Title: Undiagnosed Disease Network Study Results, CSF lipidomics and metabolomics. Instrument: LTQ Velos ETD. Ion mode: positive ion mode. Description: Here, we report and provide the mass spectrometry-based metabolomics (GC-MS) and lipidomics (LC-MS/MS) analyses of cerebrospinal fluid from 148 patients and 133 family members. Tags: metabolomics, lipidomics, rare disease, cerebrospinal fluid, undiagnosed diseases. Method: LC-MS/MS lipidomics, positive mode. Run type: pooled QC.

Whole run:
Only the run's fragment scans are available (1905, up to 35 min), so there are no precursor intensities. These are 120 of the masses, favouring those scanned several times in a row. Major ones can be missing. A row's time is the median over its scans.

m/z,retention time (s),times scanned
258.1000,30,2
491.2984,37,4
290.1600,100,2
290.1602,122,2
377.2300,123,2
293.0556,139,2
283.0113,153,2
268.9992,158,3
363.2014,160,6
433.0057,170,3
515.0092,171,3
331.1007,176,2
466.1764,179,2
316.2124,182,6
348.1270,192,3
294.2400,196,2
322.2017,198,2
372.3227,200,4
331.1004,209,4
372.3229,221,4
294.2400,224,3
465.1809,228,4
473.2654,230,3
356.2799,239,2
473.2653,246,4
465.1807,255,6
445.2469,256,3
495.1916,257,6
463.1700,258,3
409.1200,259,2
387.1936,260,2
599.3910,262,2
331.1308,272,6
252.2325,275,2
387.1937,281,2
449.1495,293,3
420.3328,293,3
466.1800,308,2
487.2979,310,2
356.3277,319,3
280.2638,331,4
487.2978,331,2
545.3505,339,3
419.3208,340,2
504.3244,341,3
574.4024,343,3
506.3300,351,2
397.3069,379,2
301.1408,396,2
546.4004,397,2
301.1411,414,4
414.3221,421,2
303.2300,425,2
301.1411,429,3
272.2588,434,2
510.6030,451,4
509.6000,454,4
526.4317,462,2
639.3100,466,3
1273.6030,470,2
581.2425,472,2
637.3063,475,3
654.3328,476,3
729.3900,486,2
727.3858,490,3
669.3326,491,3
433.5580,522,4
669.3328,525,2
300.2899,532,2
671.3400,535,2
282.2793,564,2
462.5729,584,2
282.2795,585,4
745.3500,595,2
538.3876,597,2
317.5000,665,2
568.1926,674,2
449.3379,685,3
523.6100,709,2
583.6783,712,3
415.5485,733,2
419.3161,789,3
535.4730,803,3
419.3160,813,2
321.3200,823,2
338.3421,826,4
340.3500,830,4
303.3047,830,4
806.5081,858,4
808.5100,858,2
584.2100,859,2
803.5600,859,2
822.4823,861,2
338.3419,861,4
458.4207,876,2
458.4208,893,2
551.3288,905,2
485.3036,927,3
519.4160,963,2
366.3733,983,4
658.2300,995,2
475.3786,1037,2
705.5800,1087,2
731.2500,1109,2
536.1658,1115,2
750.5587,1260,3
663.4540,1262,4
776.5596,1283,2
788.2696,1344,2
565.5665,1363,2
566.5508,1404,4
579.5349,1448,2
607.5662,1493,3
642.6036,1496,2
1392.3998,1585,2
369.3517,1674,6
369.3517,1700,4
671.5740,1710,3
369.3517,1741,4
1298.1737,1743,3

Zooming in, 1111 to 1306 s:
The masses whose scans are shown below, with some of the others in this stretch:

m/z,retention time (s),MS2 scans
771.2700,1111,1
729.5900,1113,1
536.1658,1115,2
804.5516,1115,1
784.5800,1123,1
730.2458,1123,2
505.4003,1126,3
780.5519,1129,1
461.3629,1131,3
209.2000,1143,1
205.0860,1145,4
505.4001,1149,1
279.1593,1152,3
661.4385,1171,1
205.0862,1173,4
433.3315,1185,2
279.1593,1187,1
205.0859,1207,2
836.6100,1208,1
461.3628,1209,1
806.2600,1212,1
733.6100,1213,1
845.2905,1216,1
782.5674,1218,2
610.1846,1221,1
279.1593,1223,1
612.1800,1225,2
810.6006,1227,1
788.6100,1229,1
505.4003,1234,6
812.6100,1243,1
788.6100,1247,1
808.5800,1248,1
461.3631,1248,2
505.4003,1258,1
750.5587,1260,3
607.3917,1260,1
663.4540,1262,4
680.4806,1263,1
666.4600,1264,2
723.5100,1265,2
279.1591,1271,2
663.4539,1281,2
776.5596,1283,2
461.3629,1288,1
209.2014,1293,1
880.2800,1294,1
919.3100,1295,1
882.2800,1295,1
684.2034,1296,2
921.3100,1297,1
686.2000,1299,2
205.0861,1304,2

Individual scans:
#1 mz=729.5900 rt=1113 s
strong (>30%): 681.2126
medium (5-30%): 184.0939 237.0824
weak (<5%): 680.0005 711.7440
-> Tentative composition C41H82N2O6P+. A better scan would help confirm this. Some main peaks are unassigned, so the spectrum may be mixed.

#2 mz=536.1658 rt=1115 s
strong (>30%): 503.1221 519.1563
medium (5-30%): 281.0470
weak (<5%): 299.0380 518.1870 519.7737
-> Likely siloxane background ion. A better scan would help confirm this.

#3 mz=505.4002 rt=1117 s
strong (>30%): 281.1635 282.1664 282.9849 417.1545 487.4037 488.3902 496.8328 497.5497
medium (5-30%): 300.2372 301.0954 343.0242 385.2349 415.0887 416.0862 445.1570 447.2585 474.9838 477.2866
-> Tentative composition C30H53N2O4+. A better scan would help confirm this. Some main peaks are unassigned, so the spectrum may be mixed.

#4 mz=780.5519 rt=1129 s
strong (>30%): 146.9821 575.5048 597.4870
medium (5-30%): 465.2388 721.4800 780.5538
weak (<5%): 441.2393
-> Ion C42H80NNaO8P+, likely [M+Na]+ of C42H80NO8P; structure open. Likely class: Glycerophospholipids.
Peak formulas, by exact mass:
  780.5538 C42H80NNaO8P+ (precursor)
  721.4800 C39H71NaO8P+
  465.2388 C23H39NaO6P+
  146.9821 C2H5NaO4P+

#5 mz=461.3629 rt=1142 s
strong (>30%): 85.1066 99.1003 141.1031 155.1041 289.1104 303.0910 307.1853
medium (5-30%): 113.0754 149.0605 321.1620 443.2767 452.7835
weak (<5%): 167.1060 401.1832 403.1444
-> Tentative composition C29H49O4+. A better scan would help confirm this. Some main peaks are unassigned, so the spectrum may be mixed.

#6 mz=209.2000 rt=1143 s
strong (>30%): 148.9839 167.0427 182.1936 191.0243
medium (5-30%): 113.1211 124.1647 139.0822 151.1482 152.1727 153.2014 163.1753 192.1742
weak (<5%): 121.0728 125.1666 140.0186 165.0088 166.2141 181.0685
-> Tentative composition C13H25N2+. A better scan would help confirm this. Some main peaks are unassigned, so the spectrum may be mixed.

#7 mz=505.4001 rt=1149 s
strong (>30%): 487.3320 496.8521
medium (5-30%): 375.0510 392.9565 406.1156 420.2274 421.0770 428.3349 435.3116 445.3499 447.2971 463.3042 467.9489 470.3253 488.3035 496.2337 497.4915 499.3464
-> Tentative composition C30H53N2O4+. A better scan would help confirm this. Some main peaks are unassigned, so the spectrum may be mixed.

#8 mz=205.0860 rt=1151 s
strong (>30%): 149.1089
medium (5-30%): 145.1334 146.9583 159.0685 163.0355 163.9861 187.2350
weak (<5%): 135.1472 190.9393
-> Tentative composition C12H13O3+. A better scan would help confirm this. Some main peaks are unassigned, so the spectrum may be mixed.

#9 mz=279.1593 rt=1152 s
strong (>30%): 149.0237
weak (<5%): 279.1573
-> Ion C16H23O4+, likely [M+H]+ of C16H22O4; structure open. Likely class: Benzene and substituted derivatives.
Peak formulas, by exact mass:
  279.1573 C16H23O4+ (precursor)
  149.0237 C8H5O3+

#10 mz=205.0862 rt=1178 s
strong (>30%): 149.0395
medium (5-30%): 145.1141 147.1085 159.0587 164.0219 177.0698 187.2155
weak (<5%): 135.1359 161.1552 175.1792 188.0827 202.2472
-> Tentative composition C12H13O3+.

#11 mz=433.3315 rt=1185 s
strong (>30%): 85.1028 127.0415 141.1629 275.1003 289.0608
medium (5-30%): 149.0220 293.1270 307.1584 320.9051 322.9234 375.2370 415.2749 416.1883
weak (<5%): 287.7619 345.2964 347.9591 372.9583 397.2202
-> Tentative composition C27H45O4+. Some main peaks are unassigned, so the spectrum may be mixed.

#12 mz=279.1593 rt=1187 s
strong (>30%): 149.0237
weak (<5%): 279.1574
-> Ion C16H23O4+, likely [M+H]+ of C16H22O4; structure open. Likely class: Benzene and substituted derivatives.
Peak formulas, by exact mass:
  279.1574 C16H23O4+ (precursor)
  149.0237 C8H5O3+
Chance of each structure for C16H22O4 [M+H]+:
  Dibutyl phthalate, CCCCOC(=O)c1ccccc1C(=O)OCCCC, p=34%
  Diisobutyl phthalate, CC(C)COC(=O)c1ccccc1C(=O)OCC(C)C, p=5%
  Octyl hydrogen phthalate, CCCCCCCCOC(=O)c1ccccc1C(=O)O, p=5%
  something else, p=56%

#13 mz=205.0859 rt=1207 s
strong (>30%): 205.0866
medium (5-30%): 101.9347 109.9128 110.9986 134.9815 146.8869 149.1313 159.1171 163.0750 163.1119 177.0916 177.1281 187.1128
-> Tentative composition C12H13O3+. A better scan would help confirm this.

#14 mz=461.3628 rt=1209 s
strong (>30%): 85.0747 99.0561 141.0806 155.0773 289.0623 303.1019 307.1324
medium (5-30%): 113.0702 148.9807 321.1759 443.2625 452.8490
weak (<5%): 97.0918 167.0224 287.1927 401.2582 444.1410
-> The ion is C29H49O4+. A better scan would help confirm this. Some main peaks are unassigned, so the spectrum may be mixed.

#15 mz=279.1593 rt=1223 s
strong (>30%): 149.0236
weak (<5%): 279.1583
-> Ion C16H23O4+, likely [M+H]+ of C16H22O4; structure open. Likely class: Benzene and substituted derivatives.
Peak formulas, by exact mass:
  279.1583 C16H23O4+ (precursor)
  149.0236 C8H5O3+
Chance of each structure for C16H22O4 [M+H]+:
  Octyl hydrogen phthalate, CCCCCCCCOC(=O)c1ccccc1C(=O)O, p=32%
  Diisobutyl phthalate, CC(C)COC(=O)c1ccccc1C(=O)OCC(C)C, p=5%
  Dibutyl phthalate, CCCCOC(=O)c1ccccc1C(=O)OCCCC, p=5%
  something else, p=58%

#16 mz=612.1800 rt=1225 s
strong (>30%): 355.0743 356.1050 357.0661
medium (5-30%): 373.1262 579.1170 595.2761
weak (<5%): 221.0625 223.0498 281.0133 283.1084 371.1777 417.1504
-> Likely siloxane background ion. A better scan would help confirm this.

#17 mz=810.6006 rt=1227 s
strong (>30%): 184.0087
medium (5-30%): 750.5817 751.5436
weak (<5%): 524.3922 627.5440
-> Tentative composition C46H85NO8P+. A better scan would help confirm this.

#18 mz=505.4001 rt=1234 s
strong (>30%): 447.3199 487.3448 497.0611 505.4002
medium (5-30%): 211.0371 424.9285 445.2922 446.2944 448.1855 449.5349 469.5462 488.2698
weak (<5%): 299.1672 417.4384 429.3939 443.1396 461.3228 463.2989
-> Tentative composition C30H53N2O4+. A better scan would help confirm this.

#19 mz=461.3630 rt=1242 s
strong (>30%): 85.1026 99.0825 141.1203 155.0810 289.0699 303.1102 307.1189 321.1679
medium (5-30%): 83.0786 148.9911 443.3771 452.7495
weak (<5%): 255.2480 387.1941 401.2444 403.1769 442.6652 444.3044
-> The ion is C29H49O4+. A better scan would help confirm this. Some main peaks are unassigned, so the spectrum may be mixed.

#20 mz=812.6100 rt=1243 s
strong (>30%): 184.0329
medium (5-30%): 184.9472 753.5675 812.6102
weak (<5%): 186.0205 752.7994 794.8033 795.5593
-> Tentative composition C46H85NO8P+. The selected precursor is its M+2 isotope peak.

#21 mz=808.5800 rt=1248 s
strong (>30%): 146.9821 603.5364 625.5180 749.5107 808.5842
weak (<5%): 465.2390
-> Tentative composition C44H84NNaO8P+. Likely class: Glycerophospholipids.
Peak formulas, by exact mass:
  808.5842 C44H84NNaO8P+ (precursor)
  749.5107 C41H75NaO8P+
  146.9821 C2H5NaO4P+

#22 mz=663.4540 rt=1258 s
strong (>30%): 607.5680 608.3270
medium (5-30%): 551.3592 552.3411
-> The ion is C42H64O4P+. A better scan would help confirm this. Some main peaks are unassigned, so the spectrum may be mixed.

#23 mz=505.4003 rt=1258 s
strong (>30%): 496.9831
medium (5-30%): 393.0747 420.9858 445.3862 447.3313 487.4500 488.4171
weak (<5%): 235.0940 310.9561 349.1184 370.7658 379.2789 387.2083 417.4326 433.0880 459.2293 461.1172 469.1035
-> Tentative composition C30H53N2O4+. A better scan would help confirm this. Some main peaks are unassigned, so the spectrum may be mixed.

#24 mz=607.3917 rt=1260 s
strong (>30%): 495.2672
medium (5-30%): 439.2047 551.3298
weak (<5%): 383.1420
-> Ion C38H56O4P+, likely [M+H]+ of C38H55O4P; structure open. Likely class: Organic phosphoric acids and derivatives.
Peak formulas, by exact mass:
  551.3298 C34H48O4P+
  495.2672 C30H40O4P+
  439.2047 C26H32O4P+
Chance of each structure for C38H55O4P [M+H]+:
  CC(C)(C)c1ccc(OP(=O)(Oc2ccc(C(C)(C)C)cc2C(C)(C)C)Oc2ccc(C(C)(C)C)cc2C(C)(C)C)cc1 (in silico), p=16%
  (2-tert-butylphenyl) bis(2,4-ditert-butylphenyl) phosphate, CC(C)(C)c1ccc(OP(=O)(Oc2ccccc2C(C)(C)C)Oc2ccc(C(C)(C)C)cc2C(C)(C)C)c(C(C)(C)C)c1, p=4%
  something else, p=80%

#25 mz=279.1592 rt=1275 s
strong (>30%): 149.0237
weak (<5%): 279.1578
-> Ion C16H23O4+, likely [M+H]+ of C16H22O4; structure open. Likely class: Benzene and substituted derivatives.
Peak formulas, by exact mass:
  279.1578 C16H23O4+ (precursor)
  149.0237 C8H5O3+
Chance of each structure for C16H22O4 [M+H]+:
  Dibutyl phthalate, CCCCOC(=O)c1ccccc1C(=O)OCCCC, p=34%
  Octyl hydrogen phthalate, CCCCCCCCOC(=O)c1ccccc1C(=O)O, p=5%
  Diisobutyl phthalate, CC(C)COC(=O)c1ccccc1C(=O)OCC(C)C, p=5%
  something else, p=56%

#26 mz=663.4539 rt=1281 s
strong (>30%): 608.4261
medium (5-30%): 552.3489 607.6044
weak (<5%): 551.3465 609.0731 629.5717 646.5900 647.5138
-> The ion is C42H64O4P+. A better scan would help confirm this.

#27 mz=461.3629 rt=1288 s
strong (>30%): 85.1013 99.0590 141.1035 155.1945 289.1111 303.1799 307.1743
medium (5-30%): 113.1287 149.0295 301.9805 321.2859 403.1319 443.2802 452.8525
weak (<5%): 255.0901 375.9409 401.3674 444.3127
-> The ion is C29H49O4+. A better scan would help confirm this. Some main peaks are unassigned, so the spectrum may be mixed.

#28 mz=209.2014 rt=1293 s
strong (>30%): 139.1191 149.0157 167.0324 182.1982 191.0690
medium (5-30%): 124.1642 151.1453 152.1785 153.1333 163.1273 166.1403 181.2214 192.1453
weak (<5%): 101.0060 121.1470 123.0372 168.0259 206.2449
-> The ion is C13H25N2+. A better scan would help confirm this. Some main peaks are unassigned, so the spectrum may be mixed.

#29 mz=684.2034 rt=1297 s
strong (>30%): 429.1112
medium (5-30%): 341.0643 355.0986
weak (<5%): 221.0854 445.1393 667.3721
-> Likely siloxane background ion. A better scan would help confirm this.

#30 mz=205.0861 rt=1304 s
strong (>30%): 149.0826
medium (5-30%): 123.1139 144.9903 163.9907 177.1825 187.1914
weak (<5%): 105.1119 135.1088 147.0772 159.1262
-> Tentative composition C12H13O3+. A better scan would help confirm this. Some main peaks are unassigned, so the spectrum may be mixed.

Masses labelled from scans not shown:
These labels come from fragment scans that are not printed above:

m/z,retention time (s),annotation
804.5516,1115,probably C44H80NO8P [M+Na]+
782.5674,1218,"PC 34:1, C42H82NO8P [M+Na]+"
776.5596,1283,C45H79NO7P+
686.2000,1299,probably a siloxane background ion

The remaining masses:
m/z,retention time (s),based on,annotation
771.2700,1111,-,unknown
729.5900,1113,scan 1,tentatively C41H82N2O6P+ (the spectrum may be mixed)
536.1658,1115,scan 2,probably a siloxane background ion
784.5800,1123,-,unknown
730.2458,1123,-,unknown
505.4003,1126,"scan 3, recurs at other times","tentatively C30H53N2O4+ (the spectrum may be mixed) (perhaps background, or a peak's tail)"
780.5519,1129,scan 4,probably C42H80NO8P [M+Na]+
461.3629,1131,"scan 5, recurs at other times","tentatively C29H49O4+ (the spectrum may be mixed) (perhaps background, or a peak's tail)"
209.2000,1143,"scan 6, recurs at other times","tentatively C13H25N2+ (the spectrum may be mixed) (perhaps background, or a peak's tail)"
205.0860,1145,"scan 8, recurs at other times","tentatively C12H13O3+ (the spectrum may be mixed) (perhaps background, or a peak's tail)"
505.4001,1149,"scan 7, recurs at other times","tentatively C30H53N2O4+ (the spectrum may be mixed) (perhaps background, or a peak's tail)"
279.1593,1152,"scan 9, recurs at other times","probably C16H22O4 [M+H]+ (perhaps background, or a peak's tail)"
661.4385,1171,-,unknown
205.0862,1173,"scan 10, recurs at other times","tentatively C12H13O3+ (perhaps background, or a peak's tail)"
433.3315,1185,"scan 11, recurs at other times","tentatively C27H45O4+ (the spectrum may be mixed) (perhaps background, or a peak's tail)"
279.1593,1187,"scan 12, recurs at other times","probably C16H22O4 [M+H]+ (perhaps background, or a peak's tail)"
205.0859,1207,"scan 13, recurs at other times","tentatively C12H13O3+ (perhaps background, or a peak's tail)"
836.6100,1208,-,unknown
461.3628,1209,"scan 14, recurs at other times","probably C29H49O4+ (the spectrum may be mixed) (perhaps background, or a peak's tail)"
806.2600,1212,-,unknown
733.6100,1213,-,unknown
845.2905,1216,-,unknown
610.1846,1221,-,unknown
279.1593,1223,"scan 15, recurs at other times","probably C16H22O4 [M+H]+ (perhaps background, or a peak's tail)"
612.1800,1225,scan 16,probably a siloxane background ion
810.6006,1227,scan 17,tentatively C46H85NO8P+
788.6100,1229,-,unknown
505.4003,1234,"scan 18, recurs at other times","tentatively C30H53N2O4+ (perhaps background, or a peak's tail)"
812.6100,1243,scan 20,perhaps an isotope peak of C46H85NO8P+
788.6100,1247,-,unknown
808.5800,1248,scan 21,tentatively C44H84NNaO8P+
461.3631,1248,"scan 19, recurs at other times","probably C29H49O4+ (the spectrum may be mixed) (perhaps background, or a peak's tail)"
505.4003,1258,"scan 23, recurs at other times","tentatively C30H53N2O4+ (the spectrum may be mixed) (perhaps background, or a peak's tail)"
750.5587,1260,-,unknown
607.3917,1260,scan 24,probably C38H55O4P [M+H]+
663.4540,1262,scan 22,probably C42H64O4P+ (the spectrum may be mixed)
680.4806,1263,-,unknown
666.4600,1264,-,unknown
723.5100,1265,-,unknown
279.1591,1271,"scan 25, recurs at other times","probably C16H22O4 [M+H]+ (perhaps background, or a peak's tail)"
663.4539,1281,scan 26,probably C42H64O4P+
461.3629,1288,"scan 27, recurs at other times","probably C29H49O4+ (the spectrum may be mixed) (perhaps background, or a peak's tail)"
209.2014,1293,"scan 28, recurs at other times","probably C13H25N2+ (the spectrum may be mixed) (perhaps background, or a peak's tail)"
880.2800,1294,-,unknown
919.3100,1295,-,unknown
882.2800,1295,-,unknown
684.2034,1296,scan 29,probably a siloxane background ion
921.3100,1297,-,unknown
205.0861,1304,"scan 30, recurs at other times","tentatively C12H13O3+ (the spectrum may be mixed) (perhaps background, or a peak's tail)"